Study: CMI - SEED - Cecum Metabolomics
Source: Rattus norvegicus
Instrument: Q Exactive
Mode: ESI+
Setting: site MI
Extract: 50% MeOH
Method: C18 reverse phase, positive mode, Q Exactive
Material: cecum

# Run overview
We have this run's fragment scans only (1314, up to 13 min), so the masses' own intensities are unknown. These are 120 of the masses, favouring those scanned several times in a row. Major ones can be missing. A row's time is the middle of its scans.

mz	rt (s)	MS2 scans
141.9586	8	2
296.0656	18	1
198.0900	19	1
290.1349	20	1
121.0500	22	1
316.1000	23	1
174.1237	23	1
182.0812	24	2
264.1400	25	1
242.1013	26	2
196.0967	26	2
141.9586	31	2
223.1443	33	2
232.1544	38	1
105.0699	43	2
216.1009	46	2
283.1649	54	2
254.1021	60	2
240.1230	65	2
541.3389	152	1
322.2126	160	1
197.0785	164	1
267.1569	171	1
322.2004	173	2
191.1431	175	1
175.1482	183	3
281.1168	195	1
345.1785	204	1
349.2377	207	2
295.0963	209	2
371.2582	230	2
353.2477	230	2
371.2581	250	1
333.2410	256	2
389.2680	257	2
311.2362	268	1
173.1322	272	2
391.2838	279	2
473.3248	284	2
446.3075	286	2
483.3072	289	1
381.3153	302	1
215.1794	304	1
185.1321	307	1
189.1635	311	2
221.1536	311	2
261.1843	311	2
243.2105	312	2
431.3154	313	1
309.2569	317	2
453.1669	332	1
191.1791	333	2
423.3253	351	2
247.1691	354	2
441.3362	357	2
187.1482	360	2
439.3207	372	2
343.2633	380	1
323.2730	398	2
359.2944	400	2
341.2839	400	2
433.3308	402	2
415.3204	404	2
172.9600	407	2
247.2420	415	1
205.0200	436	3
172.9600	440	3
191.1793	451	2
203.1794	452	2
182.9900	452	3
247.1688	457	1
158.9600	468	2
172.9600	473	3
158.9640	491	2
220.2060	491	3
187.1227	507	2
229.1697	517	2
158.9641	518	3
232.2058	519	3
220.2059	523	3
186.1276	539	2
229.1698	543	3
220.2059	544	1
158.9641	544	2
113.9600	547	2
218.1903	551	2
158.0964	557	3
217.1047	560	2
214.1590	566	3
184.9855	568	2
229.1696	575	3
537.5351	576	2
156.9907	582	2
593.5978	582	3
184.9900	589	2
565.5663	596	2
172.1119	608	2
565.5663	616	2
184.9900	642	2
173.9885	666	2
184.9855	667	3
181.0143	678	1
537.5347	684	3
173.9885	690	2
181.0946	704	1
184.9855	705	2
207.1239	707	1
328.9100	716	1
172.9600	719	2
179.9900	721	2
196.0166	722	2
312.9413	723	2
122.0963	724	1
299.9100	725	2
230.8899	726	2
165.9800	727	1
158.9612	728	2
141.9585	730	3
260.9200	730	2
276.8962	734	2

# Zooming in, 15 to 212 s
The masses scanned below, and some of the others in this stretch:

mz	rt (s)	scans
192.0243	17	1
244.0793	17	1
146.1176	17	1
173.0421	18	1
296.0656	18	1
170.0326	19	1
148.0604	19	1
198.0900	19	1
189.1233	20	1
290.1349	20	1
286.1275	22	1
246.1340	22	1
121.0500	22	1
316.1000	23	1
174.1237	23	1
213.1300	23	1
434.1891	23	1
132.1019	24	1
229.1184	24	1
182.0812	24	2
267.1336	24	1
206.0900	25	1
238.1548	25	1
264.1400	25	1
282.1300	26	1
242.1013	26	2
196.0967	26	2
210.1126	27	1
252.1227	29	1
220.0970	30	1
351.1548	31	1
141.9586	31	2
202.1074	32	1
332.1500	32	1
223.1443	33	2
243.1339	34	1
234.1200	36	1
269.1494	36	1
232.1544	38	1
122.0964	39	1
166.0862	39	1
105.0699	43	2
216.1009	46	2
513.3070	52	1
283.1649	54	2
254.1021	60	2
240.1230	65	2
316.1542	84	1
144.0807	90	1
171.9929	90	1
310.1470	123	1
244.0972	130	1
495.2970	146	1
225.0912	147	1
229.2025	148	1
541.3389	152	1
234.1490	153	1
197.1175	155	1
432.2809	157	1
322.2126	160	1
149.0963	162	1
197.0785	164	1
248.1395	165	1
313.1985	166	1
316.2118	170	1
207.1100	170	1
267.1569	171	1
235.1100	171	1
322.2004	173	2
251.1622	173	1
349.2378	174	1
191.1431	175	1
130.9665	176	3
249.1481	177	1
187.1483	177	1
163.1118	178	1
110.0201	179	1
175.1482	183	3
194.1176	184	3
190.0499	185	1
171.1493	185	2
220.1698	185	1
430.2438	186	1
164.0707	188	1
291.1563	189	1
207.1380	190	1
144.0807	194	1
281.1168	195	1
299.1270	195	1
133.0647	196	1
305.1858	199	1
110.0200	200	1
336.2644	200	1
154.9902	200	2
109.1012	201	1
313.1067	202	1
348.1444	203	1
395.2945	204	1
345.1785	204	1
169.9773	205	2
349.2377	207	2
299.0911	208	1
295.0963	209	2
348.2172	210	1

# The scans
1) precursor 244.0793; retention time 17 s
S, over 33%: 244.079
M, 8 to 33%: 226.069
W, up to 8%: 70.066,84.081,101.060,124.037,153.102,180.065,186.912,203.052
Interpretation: Ion C8H15NNaO6+, likely [M+Na]+ of C8H15NO6; structure open. Confidence 0.95. Class: Organooxygen compounds.
Assigned peaks: 70.066: C4H8N+; 84.081: C5H10N+; 101.060: C5H9O2+; 124.037: C4H7NNaO2+; 203.052: C6H12NaO6+ (C2H3N lost); 226.069: C8H13NNaO5+ (H2O lost); 244.079: C8H15NNaO6+ precursor

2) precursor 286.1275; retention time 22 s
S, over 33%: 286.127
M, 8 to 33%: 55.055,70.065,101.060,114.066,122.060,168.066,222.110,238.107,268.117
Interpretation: Best formula C13H19NO6 as [M+H]+; not identified further.
Assigned peaks: 55.055: C4H7+; 70.065: C4H8N+; 101.060: C5H9O2+; 122.060: C7H8NO+; 168.066: C8H10NO3+; 238.107: C12H16NO4+ (CH4O2 lost); 268.117: C13H18NO5+ (H2O lost); 286.127: C13H20NO6+ precursor

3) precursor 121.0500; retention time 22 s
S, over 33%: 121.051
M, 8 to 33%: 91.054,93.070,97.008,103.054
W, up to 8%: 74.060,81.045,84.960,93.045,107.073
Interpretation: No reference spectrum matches. No confident formula. Fragments with one fitting formula: 93.045 C5H5N2+.

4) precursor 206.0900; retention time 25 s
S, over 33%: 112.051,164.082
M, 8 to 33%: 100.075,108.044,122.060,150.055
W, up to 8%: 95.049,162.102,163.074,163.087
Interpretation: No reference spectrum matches. No confident formula. Fragments with one fitting formula: 122.060 C7H8NO+, 112.051 C4H6N3O+, 108.044 C6H6NO+, 100.075 C5H10NO+, 95.049 C6H7O+.

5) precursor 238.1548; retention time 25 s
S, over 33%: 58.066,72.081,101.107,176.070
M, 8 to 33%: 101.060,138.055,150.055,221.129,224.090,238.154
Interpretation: Ion formula C12H20N3O2+; adduct and structure open. Confidence 0.92.
Assigned peaks: 58.066: C3H8N+; 72.081: C4H10N+; 101.060: C5H9O2+; 101.107: C5H13N2+; 138.055: C7H8NO2+; 150.055: C8H8NO2+ (C4H12N2 lost); 221.129: C12H17N2O2+ (NH3 lost); 238.154: C12H20N3O2+ precursor

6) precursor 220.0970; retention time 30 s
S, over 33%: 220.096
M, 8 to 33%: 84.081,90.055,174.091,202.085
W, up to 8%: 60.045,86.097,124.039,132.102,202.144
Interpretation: Ion formula C12H14NO3+; adduct and structure open. Confidence 0.93.
Assigned peaks: 60.045: C2H6NO+; 84.081: C5H10N+; 90.055: C3H8NO2+; 124.039: C6H6NO2+ (C6H8O lost); 174.091: C11H12NO+ (CH2O2 lost); 220.096: C12H14NO3+ precursor

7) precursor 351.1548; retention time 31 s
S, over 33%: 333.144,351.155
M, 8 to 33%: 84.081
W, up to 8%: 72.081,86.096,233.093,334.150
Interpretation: Tentative composition C17H23N2O6+. This ion alone may not settle the call. Confidence 0.55.
Assigned peaks: 72.081: C4H10N+; 84.081: C5H10N+; 86.096: C5H12N+; 333.144: C17H21N2O5+ (H2O lost); 351.155: C17H23N2O6+ precursor

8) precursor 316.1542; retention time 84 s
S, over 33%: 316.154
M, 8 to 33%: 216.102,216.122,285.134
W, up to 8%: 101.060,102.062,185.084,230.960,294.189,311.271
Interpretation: Ion formula C18H22NO4+; adduct and structure open. Confidence 0.98.
Assigned peaks: 101.060: C5H9O2+; 185.084: C12H11NO+•; 216.102: C13H14NO2+; 316.154: C18H22NO4+ precursor

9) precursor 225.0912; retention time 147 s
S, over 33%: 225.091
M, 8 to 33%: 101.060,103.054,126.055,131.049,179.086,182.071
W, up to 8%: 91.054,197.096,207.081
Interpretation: Ion formula C15H13O2+; adduct and structure open. Confidence 1.00.
Assigned peaks: 91.054: C7H7+; 103.054: C8H7+; 131.049: C9H7O+ (C6H6O lost); 179.086: C14H11+ (CH2O2 lost); 197.096: C14H13O+ (CO lost); 207.081: C15H11O+ (H2O lost); 225.091: C15H13O2+ precursor

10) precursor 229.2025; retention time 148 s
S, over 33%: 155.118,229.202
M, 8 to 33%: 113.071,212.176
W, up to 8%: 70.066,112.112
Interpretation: Ion C11H25N4O+, likely [M+H]+ of C11H24N4O; structure open. Confidence 0.92.
Assigned peaks: 70.066: C4H8N+; 112.112: C7H14N+; 113.071: C5H9N2O+; 155.118: C8H15N2O+ (C3H10N2 lost); 212.176: C11H22N3O+ (NH3 lost); 229.202: C11H25N4O+ precursor
Possible structures for C11H24N4O [M+H]+ (probability): 15% NCCCNCCCCN1CCCNC1=O (in silico); 3% N-(3-aminopropyl)-N'-(3-isocyanatopropyl)butane-1,4-diamine, NCCCNCCCCNCCCN=C=O; 82% something else

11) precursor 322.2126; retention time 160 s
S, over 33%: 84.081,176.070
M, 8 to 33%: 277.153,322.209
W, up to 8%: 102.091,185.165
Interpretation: Formula C17H27N3O3 ([M+H]+), rings plus double bonds: 6. No structure assigned.
Assigned peaks: 84.081: C5H10N+; 102.091: C5H12NO+; 176.070: C10H10NO2+; 185.165: C10H21N2O+; 277.153: C15H21N2O3+ (C2H7N lost); 322.209: C17H28N3O3+ precursor

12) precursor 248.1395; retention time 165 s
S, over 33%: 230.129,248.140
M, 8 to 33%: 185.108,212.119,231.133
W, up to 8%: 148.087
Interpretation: Ion C13H18N3O2+, likely [M+H]+ of C13H17N3O2; structure open. Confidence 0.72.
Assigned peaks: 148.087: C8H10N3+; 185.108: C12H13N2+ (CH5NO2 lost); 212.119: C13H14N3+ (2 H2O lost); 230.129: C13H16N3O+ (H2O lost); 248.140: C13H18N3O2+ precursor
Possible structures for C13H17N3O2 [M+H]+ (probability): 6% OC12ONC(c3ccccn3)C1N1CCC2CC1; 4% 5-[(3-cyano-4,6-dimethyl-2-pyridinyl)amino]pentanoic acid, Cc1cc(C)c(C#N)c(NCCCCC(=O)O)n1; 90% something else

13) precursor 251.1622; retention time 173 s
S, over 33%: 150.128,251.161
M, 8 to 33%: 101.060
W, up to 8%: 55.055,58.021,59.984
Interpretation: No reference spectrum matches. No confident formula. Fragments with one fitting formula: 101.060 C5H9O2+, 55.055 C4H7+.

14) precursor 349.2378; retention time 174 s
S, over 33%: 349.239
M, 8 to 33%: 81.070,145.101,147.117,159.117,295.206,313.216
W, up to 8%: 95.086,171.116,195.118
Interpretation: Ion C21H33O4+, likely [M+H]+ of C21H32O4; structure open. Confidence 0.89. Class: Steroids and steroid derivatives.
Assigned peaks: 81.070: C6H9+; 95.086: C7H11+; 145.101: C11H13+; 147.117: C11H15+; 159.117: C12H15+; 171.116: C13H15+; 295.206: C21H27O+ (3 H2O lost); 313.216: C21H29O2+ (2 H2O lost); 349.239: C21H33O4+ precursor

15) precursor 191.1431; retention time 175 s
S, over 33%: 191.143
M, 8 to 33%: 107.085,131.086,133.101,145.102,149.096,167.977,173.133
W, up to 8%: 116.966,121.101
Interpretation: Ion formula C13H19O+; adduct and structure open. Confidence 1.00.
Assigned peaks: 107.085: C8H11+ (C5H8O lost); 121.101: C9H13+ (C4H6O lost); 131.086: C10H11+ (C3H8O lost); 133.101: C10H13+ (C3H6O lost); 145.102: C11H13+ (C2H6O lost); 149.096: C10H13O+ (C3H6 lost); 173.133: C13H17+ (H2O lost); 191.143: C13H19O+ precursor

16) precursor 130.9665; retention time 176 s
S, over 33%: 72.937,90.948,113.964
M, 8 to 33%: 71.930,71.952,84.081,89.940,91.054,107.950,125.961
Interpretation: Likely inorganic or metal-containing ion. Confidence 0.80.

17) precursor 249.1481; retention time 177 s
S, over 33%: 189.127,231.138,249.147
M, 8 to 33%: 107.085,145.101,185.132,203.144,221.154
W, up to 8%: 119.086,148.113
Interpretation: Formula C15H20O3, ion [M+H]+. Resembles Terrecyclic Acid (C=C1C(=O)CC2C3CCC(C(=O)O)C12CC3(C)C) but not peak for peak; possibly an isomer. Belongs to Prenol lipids.
Assigned peaks: 107.085: C8H11+; 119.086: C9H11+; 145.101: C11H13+; 185.132: C14H17+ (CH2O2 + H2O lost); 189.127: C13H17O+ (C2H4O2 lost); 203.144: C14H19O+ (CH2O2 lost); 221.154: C14H21O2+ (CO lost); 231.138: C15H19O2+ (H2O lost); 249.147: C15H21O3+ precursor

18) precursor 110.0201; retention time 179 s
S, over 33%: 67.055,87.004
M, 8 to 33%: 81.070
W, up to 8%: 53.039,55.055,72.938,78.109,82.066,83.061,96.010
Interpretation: Likely inorganic or metal-containing ion. This scan alone may not settle the call. Confidence 0.90.

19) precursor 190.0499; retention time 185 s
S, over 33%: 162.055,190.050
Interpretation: Ion C10H8NO3+, likely [M+H]+ of C10H7NO3; structure open. Confidence 0.88.
Assigned peaks: 162.055: C9H8NO2+ (CO lost); 190.050: C10H8NO3+ precursor
Possible structures for C10H7NO3 [M+H]+ (probability): 41% Kynurenic acid, O=C(O)c1cc(=O)c2ccccc2[nH]1; 6% (8-hydroxyquinolin-2-yl) formate, O=COc1ccc2cccc(O)c2n1; 3% 4-acetyl-1,3-benzoxazole-2-carbaldehyde, CC(=O)c1cccc2oc(C=O)nc12; 50% something else

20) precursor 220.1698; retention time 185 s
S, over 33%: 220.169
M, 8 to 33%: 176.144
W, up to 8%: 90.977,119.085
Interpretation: Ion C14H22NO+, likely [M+H]+ of C14H21NO; structure open. Confidence 0.79.
Assigned peaks: 119.085: C9H11+; 176.144: C12H18N+ (C2H4O lost); 220.169: C14H22NO+ precursor
Possible structures for C14H21NO [M+H]+ (probability): 7% C=C1CC2C(=O)CCC3(CC)CCCN1C23; 5% CC(=O)C1C2C(CN1C)C1CCC2C12CC2; 88% something else

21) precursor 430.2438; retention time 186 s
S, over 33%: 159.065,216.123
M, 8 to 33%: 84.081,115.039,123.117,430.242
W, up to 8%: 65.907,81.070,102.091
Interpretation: Likely COC(=O)CCC(=O)OCCN1C(C)(C)CC(OC(=O)CCC(=O)OC)CC1(C)C (C21H35NO8, [M+H]+). Confidence 0.77. Class: Carboxylic acids and derivatives.
Assigned peaks: 81.070: C6H9+; 84.081: C5H10N+ tetrahydropyridinium (piperidine type); 102.091: C5H12NO+; 115.039: C5H7O3+ from *C(=O)CCC(=O)OC; 123.117: C9H15+; 159.065: C7H11O4+ from *CCOC(=O)CCC(=O)OC; 216.123: C10H18NO4+; 430.242: C21H36NO8+ precursor
Possible structures for C21H35NO8 [M+H]+ (probability): 77% COC(=O)CCC(=O)OCCN1C(C)(C)CC(OC(=O)CCC(=O)OC)CC1(C)C; 23% something else

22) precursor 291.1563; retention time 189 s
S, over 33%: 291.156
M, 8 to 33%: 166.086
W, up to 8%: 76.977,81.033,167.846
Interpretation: Tentative composition C15H24NaO4+. This scan alone may not settle the call.

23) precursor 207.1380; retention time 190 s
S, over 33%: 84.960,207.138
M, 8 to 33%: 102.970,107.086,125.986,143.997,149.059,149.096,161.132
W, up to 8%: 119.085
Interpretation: Tentative composition C13H19O2+. Much of the strong signal is not assigned to this ion.

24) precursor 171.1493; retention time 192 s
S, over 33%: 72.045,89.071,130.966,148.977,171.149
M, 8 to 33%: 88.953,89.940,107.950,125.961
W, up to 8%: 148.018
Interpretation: Tentative composition C9H19N2O+. Much of the strong signal is not assigned to this ion.

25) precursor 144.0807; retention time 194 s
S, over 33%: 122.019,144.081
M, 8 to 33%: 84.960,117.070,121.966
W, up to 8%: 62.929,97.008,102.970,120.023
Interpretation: Ion formula C10H10N+; adduct and structure open. May be an in-source fragment.

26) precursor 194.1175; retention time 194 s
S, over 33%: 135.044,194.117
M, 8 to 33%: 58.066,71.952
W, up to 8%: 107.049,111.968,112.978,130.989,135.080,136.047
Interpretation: Ion C11H16NO2+, likely [M]+ of C11H16NO2; structure open. Confidence 0.81.
Assigned peaks: 58.066: C3H8N+; 107.049: C7H7O+ (C4H9NO lost); 135.044: C8H7O2+ (C3H9N lost); 135.080: C9H11O+ (C2H5NO lost); 194.117: C11H16NO2+ precursor
Possible structures for C11H16NO2 [M]+ (probability): 48% (4-carboxyphenyl)methyl-trimethylazanium, C[N+](C)(C)Cc1ccc(C(=O)O)cc1; 3% (3-carboxyphenyl)methyl-trimethylazanium, C[N+](C)(C)Cc1cccc(C(=O)O)c1; 49% something else

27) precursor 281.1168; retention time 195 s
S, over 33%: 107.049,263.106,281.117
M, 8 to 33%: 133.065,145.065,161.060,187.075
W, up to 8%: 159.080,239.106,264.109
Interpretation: Ion formula C18H17O3+; adduct and structure open. Confidence 1.00.
Assigned peaks: 107.049: C7H7O+; 133.065: C9H9O+; 145.065: C10H9O+; 159.080: C11H11O+; 161.060: C10H9O2+; 187.075: C12H11O2+ (C6H6O lost); 239.106: C16H15O2+ (C2H2O lost); 263.106: C18H15O2+ (H2O lost); 281.117: C18H17O3+ precursor

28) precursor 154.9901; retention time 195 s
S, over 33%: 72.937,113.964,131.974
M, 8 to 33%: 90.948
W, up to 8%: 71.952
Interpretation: Likely inorganic or metal-containing ion. Confidence 0.80.

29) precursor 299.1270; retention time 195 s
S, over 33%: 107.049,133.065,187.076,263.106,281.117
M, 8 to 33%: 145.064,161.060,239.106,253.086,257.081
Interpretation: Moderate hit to Enterolactone, O=C1OCC(Cc2cccc(O)c2)C1Cc1cccc(O)c1; C18H18O4 as [M+H]+. The formula is firmer than the structure. Compound class: Lignans, neolignans and related compounds / Furanoid lignans.
Assigned peaks: 107.049: C7H7O+; 133.065: C9H9O+; 145.064: C10H9O+; 161.060: C10H9O2+; 187.076: C12H11O2+; 239.106: C16H15O2+ (C2H4O2 lost); 263.106: C18H15O2+ (2 H2O lost); 281.117: C18H17O3+ (H2O lost)

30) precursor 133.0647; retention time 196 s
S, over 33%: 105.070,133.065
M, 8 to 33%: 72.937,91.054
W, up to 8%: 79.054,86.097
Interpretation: Ion formula C9H9O+; adduct and structure open. Confidence 1.00.
Assigned peaks: 79.054: C6H7+ (C3H2O lost); 91.054: C7H7+ (C2H2O lost); 105.070: C8H9+ (CO lost); 133.065: C9H9O+ precursor

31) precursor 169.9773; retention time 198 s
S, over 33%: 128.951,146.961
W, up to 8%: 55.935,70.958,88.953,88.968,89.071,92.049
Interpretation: Likely inorganic or metal-containing ion. Confidence 0.80.

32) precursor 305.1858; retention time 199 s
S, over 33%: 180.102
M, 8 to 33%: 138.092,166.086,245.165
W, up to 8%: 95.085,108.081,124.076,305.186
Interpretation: Ion formula C17H25N2O3+; adduct and structure open. Confidence 0.98.
Assigned peaks: 95.085: C7H11+; 108.081: C7H10N+; 124.076: C7H10NO+; 138.092: C8H12NO+; 166.086: C9H12NO2+; 180.102: C10H14NO2+; 245.165: C15H21N2O+ (C2H4O2 lost); 305.186: C17H25N2O3+ precursor

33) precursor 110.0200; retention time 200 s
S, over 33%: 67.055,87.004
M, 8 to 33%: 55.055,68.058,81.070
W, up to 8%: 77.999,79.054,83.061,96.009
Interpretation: Likely inorganic or metal-containing ion. This scan alone may not settle the call. Confidence 0.90.

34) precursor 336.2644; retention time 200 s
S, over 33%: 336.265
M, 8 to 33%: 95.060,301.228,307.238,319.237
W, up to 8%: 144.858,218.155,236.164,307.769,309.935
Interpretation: Ion C19H34N3O2+, likely [M+H]+ of C19H33N3O2; structure open. Confidence 0.70.
Assigned peaks: 95.060: C5H7N2+; 218.155: C14H20NO+; 236.164: C14H22NO2+; 301.228: C19H29N2O+ (H2O + NH3 lost); 307.238: C18H31N2O2+ (CH3N lost); 319.237: C19H31N2O2+ (NH3 lost); 336.265: C19H34N3O2+ precursor

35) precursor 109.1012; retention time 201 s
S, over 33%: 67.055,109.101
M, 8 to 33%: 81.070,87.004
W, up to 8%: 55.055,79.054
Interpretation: Ion formula C8H13+; adduct and structure open. Confidence 1.00.
Assigned peaks: 55.055: C4H7+ (C4H6 lost); 67.055: C5H7+ (C3H6 lost); 79.054: C6H7+ (C2H6 lost); 81.070: C6H9+ (C2H4 lost); 109.101: C8H13+ precursor

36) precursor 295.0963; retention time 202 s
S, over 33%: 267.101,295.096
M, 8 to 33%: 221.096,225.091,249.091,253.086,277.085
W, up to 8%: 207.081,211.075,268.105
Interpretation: Ion formula C18H15O4+; adduct and structure open. Confidence 1.00.
Assigned peaks: 207.081: C15H11O+ (C3H4O3 lost); 211.075: C14H11O2+ (C4H4O2 lost); 221.096: C16H13O+ (C2H2O3 lost); 225.091: C15H13O2+ (C3H2O2 lost); 249.091: C17H13O2+ (CH2O2 lost); 253.086: C16H13O3+ (C2H2O lost); 267.101: C17H15O3+ (CO lost); 277.085: C18H13O3+ (H2O lost); 295.096: C18H15O4+ precursor

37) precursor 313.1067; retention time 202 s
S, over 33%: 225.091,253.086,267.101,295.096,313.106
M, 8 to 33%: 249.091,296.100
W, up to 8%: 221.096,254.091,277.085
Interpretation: Ion C18H17O5+, likely [M+H]+ of C18H16O5; structure open. Confidence 0.90.
Assigned peaks: 221.096: C16H13O+ (C2H4O4 lost); 225.091: C15H13O2+ (C3H4O3 lost); 249.091: C17H13O2+ (CH2O2 + H2O lost); 253.086: C16H13O3+ (C2H4O2 lost); 267.101: C17H15O3+ (CH2O2 lost); 277.085: C18H13O3+ (2 H2O lost); 295.096: C18H15O4+ (H2O lost); 313.106: C18H17O5+ precursor

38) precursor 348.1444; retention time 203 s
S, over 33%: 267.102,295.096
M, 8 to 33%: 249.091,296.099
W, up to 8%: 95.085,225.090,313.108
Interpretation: Ion C18H22NO6+, likely [M+NH4]+ of C18H18O6; structure open. Confidence 0.96.
Assigned peaks: 95.085: C7H11+; 225.090: C15H13O2+; 249.091: C17H13O2+; 267.102: C17H15O3+; 295.096: C18H15O4+ (2 H2O + NH3 lost); 313.108: C18H17O5+ (H2O + NH3 lost)

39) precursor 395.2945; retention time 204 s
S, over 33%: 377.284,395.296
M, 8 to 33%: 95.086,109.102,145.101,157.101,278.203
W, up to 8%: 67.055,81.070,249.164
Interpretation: Ion formula C27H39O2+; adduct and structure open. Confidence 1.00. Class: Steroids and steroid derivatives.
Assigned peaks: 67.055: C5H7+; 81.070: C6H9+; 95.086: C7H11+; 109.102: C8H13+; 145.101: C11H13+; 157.101: C12H13+; 249.164: C19H21+; 278.203: C21H26+•; 377.284: C27H37O+ (H2O lost); 395.296: C27H39O2+ precursor

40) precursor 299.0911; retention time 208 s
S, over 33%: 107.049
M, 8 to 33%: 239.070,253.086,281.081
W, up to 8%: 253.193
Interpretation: Ion formula C17H15O5+; adduct and structure open. Confidence 1.00.
Assigned peaks: 107.049: C7H7O+; 239.070: C15H11O3+ (C2H4O2 lost); 253.086: C16H13O3+ (CH2O2 lost); 281.081: C17H13O4+ (H2O lost)

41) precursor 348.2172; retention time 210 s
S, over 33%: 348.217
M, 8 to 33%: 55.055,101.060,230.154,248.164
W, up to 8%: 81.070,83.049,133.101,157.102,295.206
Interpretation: Ion formula C20H30NO4+; adduct and structure open. Confidence 0.98.
Assigned peaks: 55.055: C4H7+; 81.070: C6H9+; 83.049: C5H7O+; 101.060: C5H9O2+; 133.101: C10H13+; 230.154: C15H20NO+; 248.164: C15H22NO2+; 348.217: C20H30NO4+ precursor

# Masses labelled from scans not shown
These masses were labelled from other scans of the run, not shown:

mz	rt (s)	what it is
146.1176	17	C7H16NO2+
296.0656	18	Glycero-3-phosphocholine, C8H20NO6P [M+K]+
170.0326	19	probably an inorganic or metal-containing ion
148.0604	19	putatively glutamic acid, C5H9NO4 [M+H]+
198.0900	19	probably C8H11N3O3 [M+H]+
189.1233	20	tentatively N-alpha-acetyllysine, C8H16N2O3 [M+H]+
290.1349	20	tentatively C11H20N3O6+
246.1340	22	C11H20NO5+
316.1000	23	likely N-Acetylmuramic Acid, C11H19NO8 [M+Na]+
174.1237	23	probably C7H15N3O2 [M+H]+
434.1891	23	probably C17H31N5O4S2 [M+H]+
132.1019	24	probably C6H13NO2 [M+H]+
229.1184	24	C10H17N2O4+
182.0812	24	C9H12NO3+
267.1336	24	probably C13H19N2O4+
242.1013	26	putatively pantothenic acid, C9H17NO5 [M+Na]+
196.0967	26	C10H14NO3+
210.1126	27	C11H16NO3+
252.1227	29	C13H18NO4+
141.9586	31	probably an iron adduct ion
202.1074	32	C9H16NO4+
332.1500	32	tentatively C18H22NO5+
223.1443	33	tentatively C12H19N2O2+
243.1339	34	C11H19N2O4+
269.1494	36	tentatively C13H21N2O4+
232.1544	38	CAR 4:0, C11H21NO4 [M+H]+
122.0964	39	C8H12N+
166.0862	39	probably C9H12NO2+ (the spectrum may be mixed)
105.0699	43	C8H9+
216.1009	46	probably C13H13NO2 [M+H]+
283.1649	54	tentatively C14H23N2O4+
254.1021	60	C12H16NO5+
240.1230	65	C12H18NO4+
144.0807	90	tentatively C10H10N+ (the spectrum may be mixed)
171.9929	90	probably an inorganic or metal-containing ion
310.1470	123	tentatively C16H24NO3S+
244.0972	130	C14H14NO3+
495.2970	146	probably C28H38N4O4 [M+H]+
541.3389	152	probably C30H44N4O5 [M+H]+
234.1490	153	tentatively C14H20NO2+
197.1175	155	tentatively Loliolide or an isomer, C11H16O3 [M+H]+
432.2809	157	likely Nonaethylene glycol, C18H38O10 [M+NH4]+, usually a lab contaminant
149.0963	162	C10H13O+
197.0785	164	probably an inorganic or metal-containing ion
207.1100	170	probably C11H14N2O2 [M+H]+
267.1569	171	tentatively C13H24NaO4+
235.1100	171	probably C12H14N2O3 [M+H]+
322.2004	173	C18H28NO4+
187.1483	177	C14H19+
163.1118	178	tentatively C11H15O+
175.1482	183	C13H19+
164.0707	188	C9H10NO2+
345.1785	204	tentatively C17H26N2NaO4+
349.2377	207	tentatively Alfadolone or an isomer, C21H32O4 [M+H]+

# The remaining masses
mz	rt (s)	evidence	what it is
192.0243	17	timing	probably [M+2Na-H]+ of the molecule that gives 148.0604 (putatively glutamic acid)
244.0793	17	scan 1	probably C8H15NO6 [M+Na]+
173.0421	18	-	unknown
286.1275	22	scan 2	probably C13H19NO6 [M+H]+
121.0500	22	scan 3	unknown
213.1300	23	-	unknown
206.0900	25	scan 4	unknown
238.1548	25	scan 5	C12H20N3O2+
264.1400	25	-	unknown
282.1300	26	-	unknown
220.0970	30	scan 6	C12H14NO3+
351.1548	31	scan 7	tentatively C17H23N2O6+
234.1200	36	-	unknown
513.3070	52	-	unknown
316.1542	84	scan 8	C18H22NO4+
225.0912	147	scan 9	C15H13O2+
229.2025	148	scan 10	probably C11H24N4O [M+H]+
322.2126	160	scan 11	probably C17H27N3O3 [M+H]+
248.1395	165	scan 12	probably C13H17N3O2 [M+H]+
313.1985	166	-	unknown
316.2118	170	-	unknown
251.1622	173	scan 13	unknown
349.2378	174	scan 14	probably C21H32O4 [M+H]+
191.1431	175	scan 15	C13H19O+
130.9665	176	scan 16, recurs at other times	probably an inorganic or metal-containing ion (perhaps background, or a peak's tail)
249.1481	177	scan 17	tentatively Terrecyclic Acid or an isomer, C15H20O3 [M+H]+
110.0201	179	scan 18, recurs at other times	probably an inorganic or metal-containing ion (perhaps background, or a peak's tail)
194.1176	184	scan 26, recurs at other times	probably C11H16NO2 [M]+ (perhaps background, or a peak's tail)
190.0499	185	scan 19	probably C10H7NO3 [M+H]+
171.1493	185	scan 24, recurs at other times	tentatively C9H19N2O+ (the spectrum may be mixed) (perhaps background, or a peak's tail)
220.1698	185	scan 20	probably C14H21NO [M+H]+
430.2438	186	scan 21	likely COC(=O)CCC(=O)OCCN1C(C)(C)CC(OC(=O)CCC(=O)OC)CC1(C)C, C21H35NO8 [M+H]+, usually a lab contaminant
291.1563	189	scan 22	tentatively C15H24NaO4+
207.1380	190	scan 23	tentatively C13H19O2+ (the spectrum may be mixed)
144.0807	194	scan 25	probably C10H10N+
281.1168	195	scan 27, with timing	probably [M+H-H2O]+ of the molecule that gives 299.1270 (tentatively Enterolactone or an isomer)
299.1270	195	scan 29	tentatively Enterolactone or an isomer, C18H18O4 [M+H]+
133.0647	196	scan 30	C9H9O+
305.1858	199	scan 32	C17H25N2O3+
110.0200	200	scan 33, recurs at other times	probably an inorganic or metal-containing ion (perhaps background, or a peak's tail)
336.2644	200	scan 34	probably C19H33N3O2 [M+H]+
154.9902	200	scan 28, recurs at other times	probably an inorganic or metal-containing ion (perhaps background, or a peak's tail)
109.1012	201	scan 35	C8H13+
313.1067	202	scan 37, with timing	probably [M+H-H2O]+ of the molecule that gives 348.1444 (C18H18O6)
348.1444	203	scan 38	probably C18H18O6 [M+NH4]+
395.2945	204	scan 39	C27H39O2+
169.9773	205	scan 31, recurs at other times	probably an inorganic or metal-containing ion (perhaps background, or a peak's tail)
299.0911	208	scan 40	C17H15O5+
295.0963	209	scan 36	C18H15O4+
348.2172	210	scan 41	C20H30NO4+

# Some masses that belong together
- At 19 s, 2 masses probably come from one molecule, putatively glutamic acid (C5H9NO4): 148.0604 [M+H]+ and 192.0243 [M+2Na-H]+.
- At 195 s, 2 masses probably come from one molecule, tentatively Enterolactone or an isomer (C18H18O4): 299.1270 [M+H]+ and 281.1168 [M+H-H2O]+.
- At 203 s, 2 masses probably come from one molecule, C18H18O6: 348.1444 [M+NH4]+ and 313.1067 [M+H-H2O]+.